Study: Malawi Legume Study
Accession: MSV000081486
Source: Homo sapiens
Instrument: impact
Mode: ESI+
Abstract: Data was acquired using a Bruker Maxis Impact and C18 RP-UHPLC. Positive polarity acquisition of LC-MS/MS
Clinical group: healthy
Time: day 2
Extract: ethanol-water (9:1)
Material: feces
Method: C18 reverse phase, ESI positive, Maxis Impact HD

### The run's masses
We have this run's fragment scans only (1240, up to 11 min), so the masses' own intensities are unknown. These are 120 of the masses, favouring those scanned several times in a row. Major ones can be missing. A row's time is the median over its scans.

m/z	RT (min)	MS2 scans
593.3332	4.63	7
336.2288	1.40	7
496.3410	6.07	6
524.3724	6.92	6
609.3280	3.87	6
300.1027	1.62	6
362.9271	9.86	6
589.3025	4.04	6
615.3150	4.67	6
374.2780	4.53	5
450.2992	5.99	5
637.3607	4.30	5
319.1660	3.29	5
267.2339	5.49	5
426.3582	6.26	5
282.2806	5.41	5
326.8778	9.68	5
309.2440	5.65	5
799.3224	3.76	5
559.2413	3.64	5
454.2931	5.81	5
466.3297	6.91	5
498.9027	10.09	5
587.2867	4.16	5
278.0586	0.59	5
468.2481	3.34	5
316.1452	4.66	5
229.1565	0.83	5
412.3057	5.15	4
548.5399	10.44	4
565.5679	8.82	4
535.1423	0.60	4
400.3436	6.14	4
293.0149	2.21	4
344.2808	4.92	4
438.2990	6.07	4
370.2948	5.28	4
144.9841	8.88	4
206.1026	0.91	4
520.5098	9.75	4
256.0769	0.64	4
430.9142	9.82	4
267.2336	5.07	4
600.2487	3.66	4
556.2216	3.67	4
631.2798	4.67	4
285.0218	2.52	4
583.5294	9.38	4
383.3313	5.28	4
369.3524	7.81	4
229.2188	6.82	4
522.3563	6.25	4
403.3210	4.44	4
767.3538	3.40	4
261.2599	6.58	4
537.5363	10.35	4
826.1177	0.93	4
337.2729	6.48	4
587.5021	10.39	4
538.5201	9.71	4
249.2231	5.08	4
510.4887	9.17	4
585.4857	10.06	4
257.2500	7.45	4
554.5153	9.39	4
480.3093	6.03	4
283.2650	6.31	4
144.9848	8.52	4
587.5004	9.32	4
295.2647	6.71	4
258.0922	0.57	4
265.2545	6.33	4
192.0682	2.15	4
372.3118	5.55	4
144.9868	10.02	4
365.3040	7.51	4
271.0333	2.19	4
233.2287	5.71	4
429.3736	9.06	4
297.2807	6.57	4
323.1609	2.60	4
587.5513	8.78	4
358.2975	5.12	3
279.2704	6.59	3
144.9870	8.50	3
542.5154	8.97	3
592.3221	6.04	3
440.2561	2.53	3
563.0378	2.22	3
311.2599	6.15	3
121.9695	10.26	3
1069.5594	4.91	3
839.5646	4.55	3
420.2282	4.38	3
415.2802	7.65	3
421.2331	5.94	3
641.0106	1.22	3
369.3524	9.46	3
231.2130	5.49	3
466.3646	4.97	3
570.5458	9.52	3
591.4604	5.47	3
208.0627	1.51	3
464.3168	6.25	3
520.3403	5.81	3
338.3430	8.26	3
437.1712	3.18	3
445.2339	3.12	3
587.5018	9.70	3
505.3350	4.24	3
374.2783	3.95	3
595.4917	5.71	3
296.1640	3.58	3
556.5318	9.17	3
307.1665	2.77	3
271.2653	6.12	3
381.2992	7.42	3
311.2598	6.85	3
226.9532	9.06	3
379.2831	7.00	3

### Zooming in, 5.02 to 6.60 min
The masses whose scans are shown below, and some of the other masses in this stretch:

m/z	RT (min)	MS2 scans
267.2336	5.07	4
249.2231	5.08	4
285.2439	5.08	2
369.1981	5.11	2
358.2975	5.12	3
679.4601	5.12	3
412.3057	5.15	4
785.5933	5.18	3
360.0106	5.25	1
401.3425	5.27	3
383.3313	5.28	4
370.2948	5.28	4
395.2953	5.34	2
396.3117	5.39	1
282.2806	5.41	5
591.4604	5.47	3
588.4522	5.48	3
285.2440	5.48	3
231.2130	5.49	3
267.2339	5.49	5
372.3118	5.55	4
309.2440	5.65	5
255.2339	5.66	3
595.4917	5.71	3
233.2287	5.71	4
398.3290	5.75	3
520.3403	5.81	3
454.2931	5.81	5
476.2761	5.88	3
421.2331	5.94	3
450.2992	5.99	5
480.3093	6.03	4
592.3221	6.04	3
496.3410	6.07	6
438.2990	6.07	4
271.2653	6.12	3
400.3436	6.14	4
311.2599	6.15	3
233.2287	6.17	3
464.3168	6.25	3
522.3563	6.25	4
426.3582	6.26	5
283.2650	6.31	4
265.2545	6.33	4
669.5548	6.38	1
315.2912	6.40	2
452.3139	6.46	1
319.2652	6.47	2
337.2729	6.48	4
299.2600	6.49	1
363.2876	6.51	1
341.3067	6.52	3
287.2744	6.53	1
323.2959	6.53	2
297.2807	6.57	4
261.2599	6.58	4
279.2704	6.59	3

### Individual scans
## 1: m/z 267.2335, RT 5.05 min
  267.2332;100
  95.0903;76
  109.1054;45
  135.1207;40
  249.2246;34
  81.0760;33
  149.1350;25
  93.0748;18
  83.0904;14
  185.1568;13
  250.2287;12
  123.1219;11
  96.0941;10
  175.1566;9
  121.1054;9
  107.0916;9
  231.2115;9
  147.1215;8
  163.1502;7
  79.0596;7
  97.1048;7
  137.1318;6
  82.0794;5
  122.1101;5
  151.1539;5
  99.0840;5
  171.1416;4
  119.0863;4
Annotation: Ion formula probably C17H31O2+. This ion alone may not settle the call. Much of the strong signal is not assigned to this ion.

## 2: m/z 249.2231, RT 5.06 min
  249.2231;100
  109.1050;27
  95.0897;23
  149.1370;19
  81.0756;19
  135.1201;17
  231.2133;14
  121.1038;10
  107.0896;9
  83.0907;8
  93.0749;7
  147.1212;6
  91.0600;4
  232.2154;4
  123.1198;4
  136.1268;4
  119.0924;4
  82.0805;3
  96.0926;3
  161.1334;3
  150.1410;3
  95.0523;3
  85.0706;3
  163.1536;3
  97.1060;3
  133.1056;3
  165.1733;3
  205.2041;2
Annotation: Composition C17H29O+; not identified further. This scan alone may not settle the call.

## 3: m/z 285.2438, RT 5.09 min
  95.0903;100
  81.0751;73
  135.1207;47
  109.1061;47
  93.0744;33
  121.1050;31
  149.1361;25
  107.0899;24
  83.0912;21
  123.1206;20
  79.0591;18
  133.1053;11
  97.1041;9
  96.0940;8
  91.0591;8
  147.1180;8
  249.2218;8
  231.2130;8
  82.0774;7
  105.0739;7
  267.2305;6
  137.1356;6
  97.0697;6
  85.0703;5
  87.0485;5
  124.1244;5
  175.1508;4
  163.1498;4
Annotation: Ion formula probably C17H33O3+. Much of the strong signal is not assigned to this ion.

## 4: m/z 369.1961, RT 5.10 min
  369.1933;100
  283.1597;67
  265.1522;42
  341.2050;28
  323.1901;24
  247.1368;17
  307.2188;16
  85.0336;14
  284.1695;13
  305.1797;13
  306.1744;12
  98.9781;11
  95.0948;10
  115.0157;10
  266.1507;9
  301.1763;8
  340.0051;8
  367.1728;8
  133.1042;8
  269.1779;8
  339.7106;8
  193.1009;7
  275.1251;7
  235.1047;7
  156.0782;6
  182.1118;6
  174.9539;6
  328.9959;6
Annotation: Mass differences fit CH2O2 to 323.1901, CH2O2 + H2O to 305.1797.

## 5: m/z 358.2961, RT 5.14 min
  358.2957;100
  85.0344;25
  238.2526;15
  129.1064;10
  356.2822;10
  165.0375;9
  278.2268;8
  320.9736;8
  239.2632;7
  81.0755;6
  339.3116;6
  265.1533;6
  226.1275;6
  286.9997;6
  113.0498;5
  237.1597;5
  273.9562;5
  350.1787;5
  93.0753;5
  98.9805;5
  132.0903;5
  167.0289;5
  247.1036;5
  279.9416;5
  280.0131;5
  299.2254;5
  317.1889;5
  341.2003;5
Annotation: Ion formula probably C20H40NO4+. This scan alone may not settle the call.

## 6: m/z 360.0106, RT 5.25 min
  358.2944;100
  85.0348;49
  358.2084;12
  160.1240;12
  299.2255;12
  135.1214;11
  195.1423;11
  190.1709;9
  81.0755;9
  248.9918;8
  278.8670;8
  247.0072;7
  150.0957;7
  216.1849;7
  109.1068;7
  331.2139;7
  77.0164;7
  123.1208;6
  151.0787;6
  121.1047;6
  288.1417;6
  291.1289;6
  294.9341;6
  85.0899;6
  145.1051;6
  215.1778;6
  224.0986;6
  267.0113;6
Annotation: Ion formula probably C13H11N3NaO4S2+. This scan alone may not settle the call. Much of the strong signal is not assigned to this ion.

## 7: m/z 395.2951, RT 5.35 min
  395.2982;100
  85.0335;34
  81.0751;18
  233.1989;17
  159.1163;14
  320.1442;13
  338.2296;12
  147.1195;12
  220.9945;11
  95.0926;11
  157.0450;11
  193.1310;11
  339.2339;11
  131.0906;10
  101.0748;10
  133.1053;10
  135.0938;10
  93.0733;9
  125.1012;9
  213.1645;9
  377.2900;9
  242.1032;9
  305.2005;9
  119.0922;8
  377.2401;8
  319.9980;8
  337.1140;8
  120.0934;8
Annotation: Ion formula probably C27H39O2+.

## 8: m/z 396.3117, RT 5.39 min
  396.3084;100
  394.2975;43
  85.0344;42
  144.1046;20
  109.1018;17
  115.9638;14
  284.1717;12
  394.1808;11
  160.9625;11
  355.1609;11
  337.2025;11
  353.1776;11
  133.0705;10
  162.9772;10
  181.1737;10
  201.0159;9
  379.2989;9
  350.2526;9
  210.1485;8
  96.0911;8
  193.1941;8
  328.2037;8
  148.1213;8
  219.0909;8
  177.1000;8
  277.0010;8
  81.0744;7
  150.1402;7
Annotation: Ion formula probably C23H42NO4+.

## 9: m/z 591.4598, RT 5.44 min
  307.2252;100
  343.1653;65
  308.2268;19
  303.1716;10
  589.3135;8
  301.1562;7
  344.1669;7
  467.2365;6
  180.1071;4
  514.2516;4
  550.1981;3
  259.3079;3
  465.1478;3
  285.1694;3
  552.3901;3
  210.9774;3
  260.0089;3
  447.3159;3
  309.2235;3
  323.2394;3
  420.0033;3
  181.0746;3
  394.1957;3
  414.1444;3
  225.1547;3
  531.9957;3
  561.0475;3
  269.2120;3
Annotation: Ion formula probably C34H64NaO6+. This scan alone may not settle the call. Estimated probability 0.69.

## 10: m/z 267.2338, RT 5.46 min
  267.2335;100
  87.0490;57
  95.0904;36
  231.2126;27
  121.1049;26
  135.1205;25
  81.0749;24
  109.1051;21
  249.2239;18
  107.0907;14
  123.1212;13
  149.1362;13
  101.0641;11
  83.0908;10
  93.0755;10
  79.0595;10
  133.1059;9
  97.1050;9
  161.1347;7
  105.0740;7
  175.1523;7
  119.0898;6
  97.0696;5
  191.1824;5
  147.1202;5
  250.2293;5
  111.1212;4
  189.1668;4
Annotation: Composition C17H31O2+; not identified further. This scan alone may not settle the call. Much of the strong signal is not assigned to this ion.

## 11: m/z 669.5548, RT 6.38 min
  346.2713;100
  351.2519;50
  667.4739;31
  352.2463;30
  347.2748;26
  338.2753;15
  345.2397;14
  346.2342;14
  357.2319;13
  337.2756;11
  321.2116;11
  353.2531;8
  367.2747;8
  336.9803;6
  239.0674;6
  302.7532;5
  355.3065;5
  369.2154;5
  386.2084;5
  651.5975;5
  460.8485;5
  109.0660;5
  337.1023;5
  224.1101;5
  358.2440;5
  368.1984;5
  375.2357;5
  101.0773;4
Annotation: Ion formula probably C40H74N2NaO4+. This scan alone may not settle the call. Estimated probability 0.86.
Annotated peaks:
  109.0660 C7H9O+
  337.2756 C21H37O3+
  345.2397 C20H34NaO3+
  346.2342 C19H33NNaO3+
  346.2713 C20H37NNaO2+
  355.3065 C22H40N2Na+

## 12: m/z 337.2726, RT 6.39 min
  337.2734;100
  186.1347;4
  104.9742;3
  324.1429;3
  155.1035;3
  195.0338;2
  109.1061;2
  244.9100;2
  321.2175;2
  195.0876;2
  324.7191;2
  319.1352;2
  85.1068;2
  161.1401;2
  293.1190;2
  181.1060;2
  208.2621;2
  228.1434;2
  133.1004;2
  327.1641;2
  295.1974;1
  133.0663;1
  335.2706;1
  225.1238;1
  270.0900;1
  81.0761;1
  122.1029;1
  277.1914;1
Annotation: Ion formula probably C21H37O3+. This scan alone may not settle the call.

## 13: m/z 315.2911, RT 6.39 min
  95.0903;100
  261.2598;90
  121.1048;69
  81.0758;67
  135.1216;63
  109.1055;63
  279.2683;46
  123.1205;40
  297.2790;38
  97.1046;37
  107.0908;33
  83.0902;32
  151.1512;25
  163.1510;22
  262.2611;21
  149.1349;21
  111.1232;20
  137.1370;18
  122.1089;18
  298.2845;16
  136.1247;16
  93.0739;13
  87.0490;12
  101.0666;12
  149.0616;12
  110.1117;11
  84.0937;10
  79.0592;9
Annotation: Ion formula probably C19H39O3+. Much of the strong signal is not assigned to this ion.

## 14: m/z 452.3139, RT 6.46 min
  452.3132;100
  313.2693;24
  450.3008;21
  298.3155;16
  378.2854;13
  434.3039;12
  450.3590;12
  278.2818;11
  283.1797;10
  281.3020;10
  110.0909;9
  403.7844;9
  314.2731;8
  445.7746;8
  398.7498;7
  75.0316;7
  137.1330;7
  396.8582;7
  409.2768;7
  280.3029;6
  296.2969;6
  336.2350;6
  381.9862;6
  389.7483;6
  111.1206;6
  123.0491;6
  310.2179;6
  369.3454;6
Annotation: Ion formula probably C22H47NO6P+.

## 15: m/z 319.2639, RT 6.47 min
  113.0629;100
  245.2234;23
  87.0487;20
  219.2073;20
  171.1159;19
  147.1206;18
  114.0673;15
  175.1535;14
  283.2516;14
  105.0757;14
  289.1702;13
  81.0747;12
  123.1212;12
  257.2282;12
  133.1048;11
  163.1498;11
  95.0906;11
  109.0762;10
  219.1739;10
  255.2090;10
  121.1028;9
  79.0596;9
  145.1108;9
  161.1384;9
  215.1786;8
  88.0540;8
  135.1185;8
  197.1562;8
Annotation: Ion formula probably C21H35O2+. Much of the strong signal is not assigned to this ion.

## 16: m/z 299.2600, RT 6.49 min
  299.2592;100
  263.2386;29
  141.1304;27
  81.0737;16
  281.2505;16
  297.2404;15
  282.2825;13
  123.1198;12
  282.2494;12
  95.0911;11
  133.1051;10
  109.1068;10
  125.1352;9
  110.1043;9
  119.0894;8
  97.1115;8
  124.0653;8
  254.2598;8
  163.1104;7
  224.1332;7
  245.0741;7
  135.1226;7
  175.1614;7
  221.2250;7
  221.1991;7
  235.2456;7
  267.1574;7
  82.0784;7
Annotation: Ion formula probably C18H35O3+.

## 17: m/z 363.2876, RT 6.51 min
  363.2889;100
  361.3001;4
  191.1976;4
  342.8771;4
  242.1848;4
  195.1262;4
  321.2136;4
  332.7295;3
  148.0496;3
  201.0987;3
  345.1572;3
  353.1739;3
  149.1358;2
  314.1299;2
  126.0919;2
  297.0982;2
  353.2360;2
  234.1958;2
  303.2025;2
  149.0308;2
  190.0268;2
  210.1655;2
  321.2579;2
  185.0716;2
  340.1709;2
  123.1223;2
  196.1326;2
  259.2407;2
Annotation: Composition C21H40NaO3+; not identified further. This ion alone may not settle the call.

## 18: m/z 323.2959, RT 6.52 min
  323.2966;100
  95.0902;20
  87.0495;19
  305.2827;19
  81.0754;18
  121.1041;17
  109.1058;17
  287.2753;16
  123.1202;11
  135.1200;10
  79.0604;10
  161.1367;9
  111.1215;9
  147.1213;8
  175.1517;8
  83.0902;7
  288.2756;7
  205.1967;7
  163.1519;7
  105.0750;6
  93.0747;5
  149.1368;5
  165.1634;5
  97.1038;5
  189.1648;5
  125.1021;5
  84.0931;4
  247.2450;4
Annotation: Ion formula probably C21H39O2+.

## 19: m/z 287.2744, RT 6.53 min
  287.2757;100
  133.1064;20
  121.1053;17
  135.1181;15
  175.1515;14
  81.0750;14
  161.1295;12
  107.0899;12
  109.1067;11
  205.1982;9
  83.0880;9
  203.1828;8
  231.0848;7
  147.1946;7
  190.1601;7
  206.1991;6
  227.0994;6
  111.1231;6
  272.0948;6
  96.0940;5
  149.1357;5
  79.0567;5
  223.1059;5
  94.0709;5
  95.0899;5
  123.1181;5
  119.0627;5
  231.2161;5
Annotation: Ion formula probably C21H35+.

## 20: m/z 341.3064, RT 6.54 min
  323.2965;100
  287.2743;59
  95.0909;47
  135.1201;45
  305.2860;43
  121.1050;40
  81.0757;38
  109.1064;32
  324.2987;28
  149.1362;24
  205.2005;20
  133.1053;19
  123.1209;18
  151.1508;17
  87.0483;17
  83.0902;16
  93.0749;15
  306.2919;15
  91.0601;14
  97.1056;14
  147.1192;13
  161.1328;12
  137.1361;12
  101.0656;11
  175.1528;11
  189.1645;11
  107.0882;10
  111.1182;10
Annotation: Ion formula probably C21H41O3+. Much of the strong signal is not assigned to this ion.

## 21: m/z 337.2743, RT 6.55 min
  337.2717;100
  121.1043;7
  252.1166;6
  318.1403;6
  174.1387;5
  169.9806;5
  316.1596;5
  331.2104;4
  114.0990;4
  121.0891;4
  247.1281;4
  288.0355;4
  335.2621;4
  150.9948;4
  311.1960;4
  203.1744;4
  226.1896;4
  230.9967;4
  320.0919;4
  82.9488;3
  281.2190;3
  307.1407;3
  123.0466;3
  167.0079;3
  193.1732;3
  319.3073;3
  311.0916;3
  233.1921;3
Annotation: Ion formula probably C21H37O3+. This scan alone may not settle the call.

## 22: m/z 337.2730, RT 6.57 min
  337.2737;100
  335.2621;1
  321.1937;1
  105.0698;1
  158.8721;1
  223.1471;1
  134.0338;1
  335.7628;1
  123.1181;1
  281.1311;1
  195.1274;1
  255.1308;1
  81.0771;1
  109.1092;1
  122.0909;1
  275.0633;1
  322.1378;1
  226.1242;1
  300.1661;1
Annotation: Ion formula probably C21H37O3+. This scan alone may not settle the call.

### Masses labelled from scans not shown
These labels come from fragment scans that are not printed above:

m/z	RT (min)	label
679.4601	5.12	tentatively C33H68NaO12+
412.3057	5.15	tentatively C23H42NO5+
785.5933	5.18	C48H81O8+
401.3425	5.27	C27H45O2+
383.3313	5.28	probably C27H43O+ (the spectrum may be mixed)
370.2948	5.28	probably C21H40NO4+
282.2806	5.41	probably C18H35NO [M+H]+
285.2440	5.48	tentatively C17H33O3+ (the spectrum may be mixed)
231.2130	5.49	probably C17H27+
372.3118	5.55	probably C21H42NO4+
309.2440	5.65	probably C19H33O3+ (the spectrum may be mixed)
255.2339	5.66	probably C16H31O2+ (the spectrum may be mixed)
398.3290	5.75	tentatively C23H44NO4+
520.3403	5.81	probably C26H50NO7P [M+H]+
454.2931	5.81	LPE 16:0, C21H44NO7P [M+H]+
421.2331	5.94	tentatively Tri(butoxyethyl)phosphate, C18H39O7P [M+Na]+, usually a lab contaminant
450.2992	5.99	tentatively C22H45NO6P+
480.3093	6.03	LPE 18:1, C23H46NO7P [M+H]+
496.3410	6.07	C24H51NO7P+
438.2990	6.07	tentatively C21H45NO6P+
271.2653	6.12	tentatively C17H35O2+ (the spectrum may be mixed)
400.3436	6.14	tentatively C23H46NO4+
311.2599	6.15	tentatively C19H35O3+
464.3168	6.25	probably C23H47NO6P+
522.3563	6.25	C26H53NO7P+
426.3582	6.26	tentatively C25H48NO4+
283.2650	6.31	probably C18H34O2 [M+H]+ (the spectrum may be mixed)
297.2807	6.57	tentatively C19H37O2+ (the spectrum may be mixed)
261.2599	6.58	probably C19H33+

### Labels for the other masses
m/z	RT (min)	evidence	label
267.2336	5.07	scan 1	tentatively C17H31O2+ (the spectrum may be mixed)
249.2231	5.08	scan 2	probably C17H29O+
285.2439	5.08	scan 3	tentatively C17H33O3+ (the spectrum may be mixed)
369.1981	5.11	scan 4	unknown
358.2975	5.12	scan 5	tentatively C20H40NO4+
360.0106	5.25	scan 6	tentatively C13H11N3NaO4S2+ (the spectrum may be mixed)
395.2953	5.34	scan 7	tentatively C27H39O2+
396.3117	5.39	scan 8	tentatively C23H42NO4+
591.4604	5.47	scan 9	tentatively C34H64NaO6+
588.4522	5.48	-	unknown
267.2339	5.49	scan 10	probably C17H31O2+ (the spectrum may be mixed)
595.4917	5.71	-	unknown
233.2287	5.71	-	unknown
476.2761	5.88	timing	probably [M+Na]+ of the molecule that gives 454.2931 (LPE 16:0)
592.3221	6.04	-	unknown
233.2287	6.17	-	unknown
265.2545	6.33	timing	probably [M+H-H2O]+ of the molecule that gives 283.2650 (C18H34O2)
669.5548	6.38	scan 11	tentatively C40H74N2NaO4+
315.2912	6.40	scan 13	tentatively C19H39O3+ (the spectrum may be mixed)
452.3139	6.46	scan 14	tentatively C22H47NO6P+
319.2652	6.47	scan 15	tentatively C21H35O2+ (the spectrum may be mixed)
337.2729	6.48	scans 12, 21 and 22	tentatively C21H37O3+
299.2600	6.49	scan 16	tentatively C18H35O3+
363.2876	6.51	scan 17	probably C21H40NaO3+
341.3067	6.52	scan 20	tentatively C21H41O3+ (the spectrum may be mixed)
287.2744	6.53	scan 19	tentatively C21H35+
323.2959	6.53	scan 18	tentatively C21H39O2+
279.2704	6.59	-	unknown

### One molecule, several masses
- At 5.81 min, 2 masses probably come from one molecule, LPE 16:0 (C21H44NO7P): 454.2931 [M+H]+ and 476.2761 [M+Na]+.
- At 6.31 min, 2 masses probably come from one molecule, C18H34O2: 283.2650 [M+H]+ and 265.2545 [M+H-H2O]+.